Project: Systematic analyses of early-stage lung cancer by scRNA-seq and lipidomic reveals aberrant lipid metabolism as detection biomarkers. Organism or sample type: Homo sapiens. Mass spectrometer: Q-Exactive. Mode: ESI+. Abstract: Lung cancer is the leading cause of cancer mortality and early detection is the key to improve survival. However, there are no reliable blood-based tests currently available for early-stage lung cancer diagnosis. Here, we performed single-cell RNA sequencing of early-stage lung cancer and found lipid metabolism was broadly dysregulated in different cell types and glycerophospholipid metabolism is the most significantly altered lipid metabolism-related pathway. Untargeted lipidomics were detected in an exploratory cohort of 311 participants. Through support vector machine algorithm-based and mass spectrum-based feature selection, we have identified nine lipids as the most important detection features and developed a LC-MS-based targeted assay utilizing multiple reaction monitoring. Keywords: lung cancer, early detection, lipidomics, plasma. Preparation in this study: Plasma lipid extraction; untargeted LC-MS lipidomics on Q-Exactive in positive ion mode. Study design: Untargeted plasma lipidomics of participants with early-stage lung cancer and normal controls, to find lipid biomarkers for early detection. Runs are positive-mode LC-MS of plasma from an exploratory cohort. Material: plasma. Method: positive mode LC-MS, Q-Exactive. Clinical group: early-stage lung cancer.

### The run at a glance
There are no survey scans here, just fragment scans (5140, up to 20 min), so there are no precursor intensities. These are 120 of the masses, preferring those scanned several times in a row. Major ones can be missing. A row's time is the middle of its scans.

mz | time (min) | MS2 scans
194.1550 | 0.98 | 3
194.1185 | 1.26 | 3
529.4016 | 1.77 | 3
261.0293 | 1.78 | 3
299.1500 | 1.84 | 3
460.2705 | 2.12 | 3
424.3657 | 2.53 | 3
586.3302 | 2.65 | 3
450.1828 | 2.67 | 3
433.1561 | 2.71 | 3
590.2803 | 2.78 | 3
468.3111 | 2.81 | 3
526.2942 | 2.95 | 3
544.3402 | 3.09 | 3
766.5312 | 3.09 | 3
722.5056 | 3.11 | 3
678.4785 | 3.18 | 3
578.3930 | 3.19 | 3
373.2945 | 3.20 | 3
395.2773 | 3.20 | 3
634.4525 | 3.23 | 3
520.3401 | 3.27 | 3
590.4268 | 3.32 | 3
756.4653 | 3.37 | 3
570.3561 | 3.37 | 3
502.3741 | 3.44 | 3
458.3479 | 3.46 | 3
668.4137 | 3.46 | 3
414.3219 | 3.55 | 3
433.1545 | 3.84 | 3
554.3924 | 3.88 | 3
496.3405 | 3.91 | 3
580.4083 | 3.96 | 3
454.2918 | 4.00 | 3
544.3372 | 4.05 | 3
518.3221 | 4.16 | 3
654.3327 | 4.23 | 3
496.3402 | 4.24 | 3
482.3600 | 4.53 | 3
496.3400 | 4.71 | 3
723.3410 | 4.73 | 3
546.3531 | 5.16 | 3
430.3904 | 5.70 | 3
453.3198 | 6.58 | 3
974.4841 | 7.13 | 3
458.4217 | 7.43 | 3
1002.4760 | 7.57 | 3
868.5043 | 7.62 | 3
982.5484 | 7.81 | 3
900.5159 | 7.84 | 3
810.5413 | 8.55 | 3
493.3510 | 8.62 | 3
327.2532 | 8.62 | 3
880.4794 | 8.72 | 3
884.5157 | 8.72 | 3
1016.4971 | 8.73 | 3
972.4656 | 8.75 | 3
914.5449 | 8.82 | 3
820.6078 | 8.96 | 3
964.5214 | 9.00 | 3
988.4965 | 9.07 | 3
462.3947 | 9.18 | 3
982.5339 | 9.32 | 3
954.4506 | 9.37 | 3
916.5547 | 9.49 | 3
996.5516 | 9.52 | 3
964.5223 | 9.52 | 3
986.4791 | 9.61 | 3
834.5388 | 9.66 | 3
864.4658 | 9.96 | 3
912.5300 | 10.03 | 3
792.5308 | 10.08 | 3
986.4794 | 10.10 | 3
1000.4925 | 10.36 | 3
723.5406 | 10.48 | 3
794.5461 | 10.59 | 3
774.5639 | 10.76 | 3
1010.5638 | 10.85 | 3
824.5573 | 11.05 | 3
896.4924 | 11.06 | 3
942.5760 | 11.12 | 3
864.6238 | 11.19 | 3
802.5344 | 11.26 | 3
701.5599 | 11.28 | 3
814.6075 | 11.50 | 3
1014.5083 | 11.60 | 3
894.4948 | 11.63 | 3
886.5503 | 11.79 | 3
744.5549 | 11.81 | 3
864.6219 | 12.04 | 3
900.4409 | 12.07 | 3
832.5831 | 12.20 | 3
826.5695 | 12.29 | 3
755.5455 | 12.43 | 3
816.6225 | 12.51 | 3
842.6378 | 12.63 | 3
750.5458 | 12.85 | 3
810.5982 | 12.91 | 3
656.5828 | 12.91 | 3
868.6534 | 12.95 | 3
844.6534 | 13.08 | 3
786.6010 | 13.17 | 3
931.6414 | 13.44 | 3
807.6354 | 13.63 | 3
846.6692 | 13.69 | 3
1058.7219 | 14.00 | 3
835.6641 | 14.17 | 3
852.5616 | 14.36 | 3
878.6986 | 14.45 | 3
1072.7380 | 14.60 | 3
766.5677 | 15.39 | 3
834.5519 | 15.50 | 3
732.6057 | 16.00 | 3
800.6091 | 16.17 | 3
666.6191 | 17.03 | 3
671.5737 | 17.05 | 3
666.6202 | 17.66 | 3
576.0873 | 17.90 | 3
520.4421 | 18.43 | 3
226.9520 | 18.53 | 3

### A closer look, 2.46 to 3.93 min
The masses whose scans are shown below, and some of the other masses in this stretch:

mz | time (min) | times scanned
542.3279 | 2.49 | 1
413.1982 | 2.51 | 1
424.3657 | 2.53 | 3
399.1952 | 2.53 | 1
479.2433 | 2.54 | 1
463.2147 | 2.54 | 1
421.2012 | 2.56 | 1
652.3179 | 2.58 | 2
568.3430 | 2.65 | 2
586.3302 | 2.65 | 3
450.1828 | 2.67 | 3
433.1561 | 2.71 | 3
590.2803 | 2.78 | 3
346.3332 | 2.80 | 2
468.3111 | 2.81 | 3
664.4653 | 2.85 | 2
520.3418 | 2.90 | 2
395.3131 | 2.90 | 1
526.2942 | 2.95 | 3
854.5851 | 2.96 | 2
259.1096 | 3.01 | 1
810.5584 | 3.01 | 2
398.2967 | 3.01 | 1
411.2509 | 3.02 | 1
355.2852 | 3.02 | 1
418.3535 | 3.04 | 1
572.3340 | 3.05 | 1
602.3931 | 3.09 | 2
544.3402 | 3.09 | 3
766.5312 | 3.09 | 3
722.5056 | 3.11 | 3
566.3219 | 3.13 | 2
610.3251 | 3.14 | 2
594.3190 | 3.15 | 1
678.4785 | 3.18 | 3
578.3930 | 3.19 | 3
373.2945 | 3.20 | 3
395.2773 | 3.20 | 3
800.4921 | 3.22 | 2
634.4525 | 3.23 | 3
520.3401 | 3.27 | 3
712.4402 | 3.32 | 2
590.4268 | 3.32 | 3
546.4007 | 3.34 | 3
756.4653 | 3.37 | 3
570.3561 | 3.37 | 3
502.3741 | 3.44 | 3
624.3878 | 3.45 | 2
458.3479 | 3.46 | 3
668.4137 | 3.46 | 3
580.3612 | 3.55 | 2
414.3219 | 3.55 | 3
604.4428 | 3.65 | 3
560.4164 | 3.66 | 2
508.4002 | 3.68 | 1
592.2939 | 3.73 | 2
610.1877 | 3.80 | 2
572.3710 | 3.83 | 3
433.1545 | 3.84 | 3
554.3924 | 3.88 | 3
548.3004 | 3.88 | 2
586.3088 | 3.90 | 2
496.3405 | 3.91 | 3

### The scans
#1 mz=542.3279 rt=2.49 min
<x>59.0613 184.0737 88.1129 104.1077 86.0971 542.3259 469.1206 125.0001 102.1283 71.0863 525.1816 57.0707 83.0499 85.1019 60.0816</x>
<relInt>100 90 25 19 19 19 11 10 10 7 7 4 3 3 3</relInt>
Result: Ion formula probably C28H49NO7P+. A better scan would help confirm this.

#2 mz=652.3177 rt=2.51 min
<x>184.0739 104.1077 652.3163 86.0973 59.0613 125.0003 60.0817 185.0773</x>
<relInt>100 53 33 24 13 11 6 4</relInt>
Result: Fragments with one fitting formula: 104.1077 C5H14NO+, 86.0973 C5H12N+, 60.0817 C3H10N+, 59.0613 C2H7N2+.

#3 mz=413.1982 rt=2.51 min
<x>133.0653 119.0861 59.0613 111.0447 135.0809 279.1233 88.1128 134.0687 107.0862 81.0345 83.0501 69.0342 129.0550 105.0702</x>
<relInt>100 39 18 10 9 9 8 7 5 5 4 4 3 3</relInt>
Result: Ion formula probably C24H29O6+. A better scan would help confirm this.

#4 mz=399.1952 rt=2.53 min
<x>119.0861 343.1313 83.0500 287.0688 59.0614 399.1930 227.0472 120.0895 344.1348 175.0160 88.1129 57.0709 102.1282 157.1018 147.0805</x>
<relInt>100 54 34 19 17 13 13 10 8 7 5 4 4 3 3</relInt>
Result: Fragments with one fitting formula: 119.0861 C9H11+, 88.1129 C5H14N+, 59.0614 C2H7N2+.

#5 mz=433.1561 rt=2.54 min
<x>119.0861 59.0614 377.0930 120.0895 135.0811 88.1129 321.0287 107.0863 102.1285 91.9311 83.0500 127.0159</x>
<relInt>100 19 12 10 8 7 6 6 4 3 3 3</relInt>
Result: Fragments with one fitting formula: 119.0861 C9H11+, 107.0863 C8H11+, 88.1129 C5H14N+, 59.0614 C2H7N2+. Candidate ion formulas, none certain: C28H21N2O3+ 0.12.

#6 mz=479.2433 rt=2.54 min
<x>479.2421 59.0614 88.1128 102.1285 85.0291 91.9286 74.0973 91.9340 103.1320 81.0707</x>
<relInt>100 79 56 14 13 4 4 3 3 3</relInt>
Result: Fragments with one fitting formula: 102.1285 C6H16N+, 88.1128 C5H14N+, 85.0291 C4H5O2+, 59.0614 C2H7N2+.

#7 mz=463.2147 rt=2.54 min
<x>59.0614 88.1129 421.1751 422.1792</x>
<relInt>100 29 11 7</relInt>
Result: Fragments with one fitting formula: 88.1129 C5H14N+, 59.0614 C2H7N2+.

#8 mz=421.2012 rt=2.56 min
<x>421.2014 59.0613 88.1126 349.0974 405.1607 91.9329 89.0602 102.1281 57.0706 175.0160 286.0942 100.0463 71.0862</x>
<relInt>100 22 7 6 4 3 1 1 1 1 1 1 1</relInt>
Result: Fragments with one fitting formula: 102.1281 C6H16N+, 89.0602 C4H9O2+, 88.1126 C5H14N+, 59.0613 C2H7N2+, 57.0706 C4H9+.

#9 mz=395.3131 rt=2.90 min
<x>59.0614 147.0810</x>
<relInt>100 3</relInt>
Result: Ion formula probably C19H43N2O6+. This ion alone may not settle the call.

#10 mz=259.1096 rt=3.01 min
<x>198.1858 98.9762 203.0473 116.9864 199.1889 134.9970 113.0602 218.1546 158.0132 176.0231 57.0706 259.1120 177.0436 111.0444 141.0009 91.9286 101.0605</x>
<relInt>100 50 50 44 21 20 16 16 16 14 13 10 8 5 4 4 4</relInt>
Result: Mass differences fit C4H8 to 203.0473. Ion formula probably C12H20O4P+. Some main peaks are unassigned, so the spectrum may be mixed.

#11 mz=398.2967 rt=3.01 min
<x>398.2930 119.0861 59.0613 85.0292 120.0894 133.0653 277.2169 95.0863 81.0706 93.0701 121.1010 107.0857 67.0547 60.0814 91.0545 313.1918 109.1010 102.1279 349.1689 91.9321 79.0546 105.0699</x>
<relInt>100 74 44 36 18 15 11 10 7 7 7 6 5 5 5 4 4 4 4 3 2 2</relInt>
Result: Fragments with one fitting formula: 119.0861 C9H11+, 95.0863 C7H11+, 85.0292 C4H5O2+, 81.0706 C6H9+, 59.0613 C2H7N2+.

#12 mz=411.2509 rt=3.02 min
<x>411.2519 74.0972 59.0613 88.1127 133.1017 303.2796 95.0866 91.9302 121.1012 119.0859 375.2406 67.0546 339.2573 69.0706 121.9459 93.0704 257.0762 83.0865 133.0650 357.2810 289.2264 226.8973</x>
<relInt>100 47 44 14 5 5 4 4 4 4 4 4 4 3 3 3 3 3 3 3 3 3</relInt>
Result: Ion formula C21H40KO5+; adduct and structure open. This ion alone may not settle the call. Some main peaks are unassigned, so the spectrum may be mixed.

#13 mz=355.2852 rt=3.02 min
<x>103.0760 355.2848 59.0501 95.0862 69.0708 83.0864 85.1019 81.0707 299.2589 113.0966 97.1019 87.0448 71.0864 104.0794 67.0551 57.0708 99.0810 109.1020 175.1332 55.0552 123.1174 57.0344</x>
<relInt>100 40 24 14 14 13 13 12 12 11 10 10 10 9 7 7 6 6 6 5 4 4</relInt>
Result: Fragments with one fitting formula: 95.0862 C7H11+, 85.1019 C6H13+, 83.0864 C6H11+, 69.0708 C5H9+, 59.0501 C3H7O+. Candidate ion formulas, none certain: C21H39O4+ 0.83. The first would be C21H38O4 as [M+H]+.

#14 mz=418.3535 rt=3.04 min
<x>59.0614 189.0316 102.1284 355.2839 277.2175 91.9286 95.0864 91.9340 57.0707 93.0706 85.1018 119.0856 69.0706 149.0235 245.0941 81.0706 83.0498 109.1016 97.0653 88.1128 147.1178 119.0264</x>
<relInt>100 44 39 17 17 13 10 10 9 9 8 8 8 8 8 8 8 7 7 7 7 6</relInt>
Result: Fragments with one fitting formula: 102.1284 C6H16N+, 95.0864 C7H11+, 93.0706 C7H9+, 59.0614 C2H7N2+, 57.0707 C4H9+.

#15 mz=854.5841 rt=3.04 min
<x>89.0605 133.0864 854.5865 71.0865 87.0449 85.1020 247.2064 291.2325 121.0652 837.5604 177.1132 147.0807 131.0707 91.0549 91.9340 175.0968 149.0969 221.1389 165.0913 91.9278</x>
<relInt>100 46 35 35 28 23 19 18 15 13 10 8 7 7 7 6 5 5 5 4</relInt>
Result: Mass differences fit NH3 to 837.5604. Tentatively CCCCCCCCCc1ccc(OCCOCCOCCOCCOCCOCCOCCOCCOCCOCCOCCOCCOCCOCCO)cc1 or a related isomer (C43H80O15, [M+NH4]+).
Chance of each structure for C43H80O15 [M+NH4]+: CCCCCCCCCc1ccc(OCCOCCOCCOCCOCCOCCOCCOCCOCCOCCOCCOCCOCCOCCO)cc1: 0.33 | CCC(C)CCC(CC)c1ccc(OCCOCCOCCOCCOCCOCCOCCOCCOCCOCCOCCOCCOCCOCCO)cc1: 0.06 | CCCCCCC(C)(C)c1ccc(OCCOCCOCCOCCOCCOCCOCCOCCOCCOCCOCCOCCOCCOCCO)cc1: 0.04 | something else: 0.57

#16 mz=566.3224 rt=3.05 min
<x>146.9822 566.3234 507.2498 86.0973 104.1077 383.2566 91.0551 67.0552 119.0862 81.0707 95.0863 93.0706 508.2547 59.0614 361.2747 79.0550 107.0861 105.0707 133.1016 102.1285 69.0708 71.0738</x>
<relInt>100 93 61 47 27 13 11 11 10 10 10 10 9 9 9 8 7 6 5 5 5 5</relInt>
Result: Mass differences fit C3H9N to 507.2498. Ion C28H50NNaO7P+, likely [M+Na]+ of C28H50NO7P; structure open. Class: Glycerophospholipids.

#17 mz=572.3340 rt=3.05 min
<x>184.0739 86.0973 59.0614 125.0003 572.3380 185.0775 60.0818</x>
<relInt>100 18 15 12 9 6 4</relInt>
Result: Fragments with one fitting formula: 86.0973 C5H12N+, 59.0614 C2H7N2+.

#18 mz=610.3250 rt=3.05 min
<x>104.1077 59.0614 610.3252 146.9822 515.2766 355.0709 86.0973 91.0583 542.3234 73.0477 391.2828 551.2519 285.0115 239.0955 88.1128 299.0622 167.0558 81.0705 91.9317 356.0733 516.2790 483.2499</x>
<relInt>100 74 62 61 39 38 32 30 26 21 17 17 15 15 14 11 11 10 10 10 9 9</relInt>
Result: Mass differences fit C3H9N to 551.2519. Fragments with one fitting formula: 104.1077 C5H14NO+, 88.1128 C5H14N+, 86.0973 C5H12N+, 81.0705 C6H9+, 59.0614 C2H7N2+.

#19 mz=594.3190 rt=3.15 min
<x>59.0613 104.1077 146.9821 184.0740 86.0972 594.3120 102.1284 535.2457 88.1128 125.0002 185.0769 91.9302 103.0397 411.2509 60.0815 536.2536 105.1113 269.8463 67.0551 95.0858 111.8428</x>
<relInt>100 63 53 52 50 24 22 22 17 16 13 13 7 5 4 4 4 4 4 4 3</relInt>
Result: Mass differences fit C3H9N to 535.2457. Ion formula probably C29H50NNaO8P+. Class: Glycerophospholipids.

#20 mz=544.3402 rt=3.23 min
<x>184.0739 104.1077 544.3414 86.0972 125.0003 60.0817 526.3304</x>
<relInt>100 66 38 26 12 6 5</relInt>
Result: Appears at about the same time as scan 16, and together they fit one molecule, C28H50NO7P, as [M+Na]+ there and [M+H]+ here. Fragments are those of a lysophosphatidylcholine. Mass fits LPC 20:4, C28H50NO7P, as [M+H]+.

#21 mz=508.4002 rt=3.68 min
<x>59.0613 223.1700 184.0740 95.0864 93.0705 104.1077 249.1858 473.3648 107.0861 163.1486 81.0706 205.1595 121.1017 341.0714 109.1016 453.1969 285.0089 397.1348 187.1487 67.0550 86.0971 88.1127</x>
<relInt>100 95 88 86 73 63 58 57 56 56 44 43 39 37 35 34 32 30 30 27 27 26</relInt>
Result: Mass differences fit H2O + NH3 to 473.3648. Fragments with one fitting formula: 107.0861 C8H11+, 104.1077 C5H14NO+, 95.0864 C7H11+, 93.0705 C7H9+, 59.0613 C2H7N2+.

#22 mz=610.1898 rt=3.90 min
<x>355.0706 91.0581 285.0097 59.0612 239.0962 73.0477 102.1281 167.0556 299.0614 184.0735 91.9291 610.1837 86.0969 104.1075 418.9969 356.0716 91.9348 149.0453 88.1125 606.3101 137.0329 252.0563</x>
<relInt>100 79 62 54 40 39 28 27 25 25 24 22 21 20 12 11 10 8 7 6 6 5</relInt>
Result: Likely siloxane background ion.

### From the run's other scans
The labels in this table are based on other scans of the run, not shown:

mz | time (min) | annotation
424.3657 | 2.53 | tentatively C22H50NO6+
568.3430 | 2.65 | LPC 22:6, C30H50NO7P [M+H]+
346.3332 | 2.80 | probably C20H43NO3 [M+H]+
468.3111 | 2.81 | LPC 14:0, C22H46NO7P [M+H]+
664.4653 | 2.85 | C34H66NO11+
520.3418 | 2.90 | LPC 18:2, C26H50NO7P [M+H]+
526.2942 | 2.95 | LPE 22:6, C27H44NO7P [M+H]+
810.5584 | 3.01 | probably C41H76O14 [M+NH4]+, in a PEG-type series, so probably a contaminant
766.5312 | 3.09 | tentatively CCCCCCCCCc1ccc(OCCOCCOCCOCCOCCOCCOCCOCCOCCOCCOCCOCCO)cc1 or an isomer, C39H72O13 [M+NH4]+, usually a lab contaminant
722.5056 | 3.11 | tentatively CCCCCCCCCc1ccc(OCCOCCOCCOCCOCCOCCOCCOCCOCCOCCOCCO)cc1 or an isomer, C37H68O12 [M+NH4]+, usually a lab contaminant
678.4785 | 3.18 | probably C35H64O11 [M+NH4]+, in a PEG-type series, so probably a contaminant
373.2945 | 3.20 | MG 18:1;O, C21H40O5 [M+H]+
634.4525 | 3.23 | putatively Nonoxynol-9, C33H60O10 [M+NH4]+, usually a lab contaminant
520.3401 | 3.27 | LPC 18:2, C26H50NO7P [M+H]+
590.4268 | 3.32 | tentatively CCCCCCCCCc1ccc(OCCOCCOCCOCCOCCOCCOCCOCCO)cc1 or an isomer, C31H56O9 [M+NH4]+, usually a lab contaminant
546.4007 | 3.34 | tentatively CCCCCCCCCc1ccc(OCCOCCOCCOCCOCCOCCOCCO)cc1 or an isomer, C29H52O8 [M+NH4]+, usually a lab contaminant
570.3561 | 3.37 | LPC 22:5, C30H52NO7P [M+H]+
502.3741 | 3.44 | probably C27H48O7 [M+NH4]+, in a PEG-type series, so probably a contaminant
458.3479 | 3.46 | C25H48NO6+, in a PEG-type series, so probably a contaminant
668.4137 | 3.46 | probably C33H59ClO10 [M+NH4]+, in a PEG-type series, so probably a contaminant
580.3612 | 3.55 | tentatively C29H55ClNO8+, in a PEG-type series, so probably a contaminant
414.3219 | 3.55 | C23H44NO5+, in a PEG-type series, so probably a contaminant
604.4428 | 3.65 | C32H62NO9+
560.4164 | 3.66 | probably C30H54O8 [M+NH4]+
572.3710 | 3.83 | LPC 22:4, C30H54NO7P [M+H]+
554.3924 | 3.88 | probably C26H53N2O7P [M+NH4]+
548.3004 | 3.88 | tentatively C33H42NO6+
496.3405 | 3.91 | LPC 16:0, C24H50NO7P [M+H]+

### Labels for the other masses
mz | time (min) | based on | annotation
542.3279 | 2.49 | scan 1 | tentatively C28H49NO7P+
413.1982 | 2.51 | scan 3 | tentatively C24H29O6+
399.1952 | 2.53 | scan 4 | unlabelled
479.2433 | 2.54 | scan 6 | unlabelled
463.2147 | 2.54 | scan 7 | unlabelled
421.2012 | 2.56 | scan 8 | unlabelled
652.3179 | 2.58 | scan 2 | unlabelled
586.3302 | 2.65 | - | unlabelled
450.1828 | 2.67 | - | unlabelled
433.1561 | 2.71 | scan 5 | unlabelled
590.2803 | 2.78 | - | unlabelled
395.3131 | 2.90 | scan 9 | tentatively C19H43N2O6+
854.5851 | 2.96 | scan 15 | tentatively CCCCCCCCCc1ccc(OCCOCCOCCOCCOCCOCCOCCOCCOCCOCCOCCOCCOCCOCCO)cc1 or an isomer, C43H80O15 [M+NH4]+, usually a lab contaminant
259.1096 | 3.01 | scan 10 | tentatively C12H20O4P+ (the spectrum may be mixed)
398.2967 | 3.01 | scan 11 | unlabelled
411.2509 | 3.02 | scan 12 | probably C21H40KO5+ (the spectrum may be mixed)
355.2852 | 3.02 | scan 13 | unlabelled
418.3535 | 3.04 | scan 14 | unlabelled
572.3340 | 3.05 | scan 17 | unlabelled
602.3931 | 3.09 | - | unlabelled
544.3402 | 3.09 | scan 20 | LPC 20:4, C28H50NO7P [M+H]+
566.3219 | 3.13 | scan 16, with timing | probably [M+Na]+ of the molecule that gives 544.3402 (LPC 20:4)
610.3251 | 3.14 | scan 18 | unlabelled
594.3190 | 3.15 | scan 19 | tentatively C29H50NNaO8P+
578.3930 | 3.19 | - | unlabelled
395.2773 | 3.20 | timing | probably [M+Na]+ of the molecule that gives 373.2945 (MG 18:1;O)
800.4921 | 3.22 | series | probably a PEG-type polymer or detergent, one of a series 44.026 Da apart in neutral mass
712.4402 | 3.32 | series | probably a PEG-type polymer or detergent, one of a series 44.026 Da apart in neutral mass
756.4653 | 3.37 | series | probably a PEG-type polymer or detergent, one of a series 44.026 Da apart in neutral mass
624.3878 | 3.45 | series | probably a PEG-type polymer or detergent, one of a series 44.026 Da apart in neutral mass
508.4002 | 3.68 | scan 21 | unlabelled
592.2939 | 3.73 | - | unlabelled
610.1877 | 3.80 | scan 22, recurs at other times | probably a siloxane background ion (perhaps background, or a peak's tail)
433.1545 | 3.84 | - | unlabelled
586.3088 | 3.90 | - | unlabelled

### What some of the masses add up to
- At 3.09 min, 2 masses probably come from one molecule, LPC 20:4 (C28H50NO7P): 544.3402 [M+H]+ and 566.3219 [M+Na]+.
- At 3.20 min, 2 masses probably come from one molecule, MG 18:1;O (C21H40O5): 373.2945 [M+H]+ and 395.2773 [M+Na]+.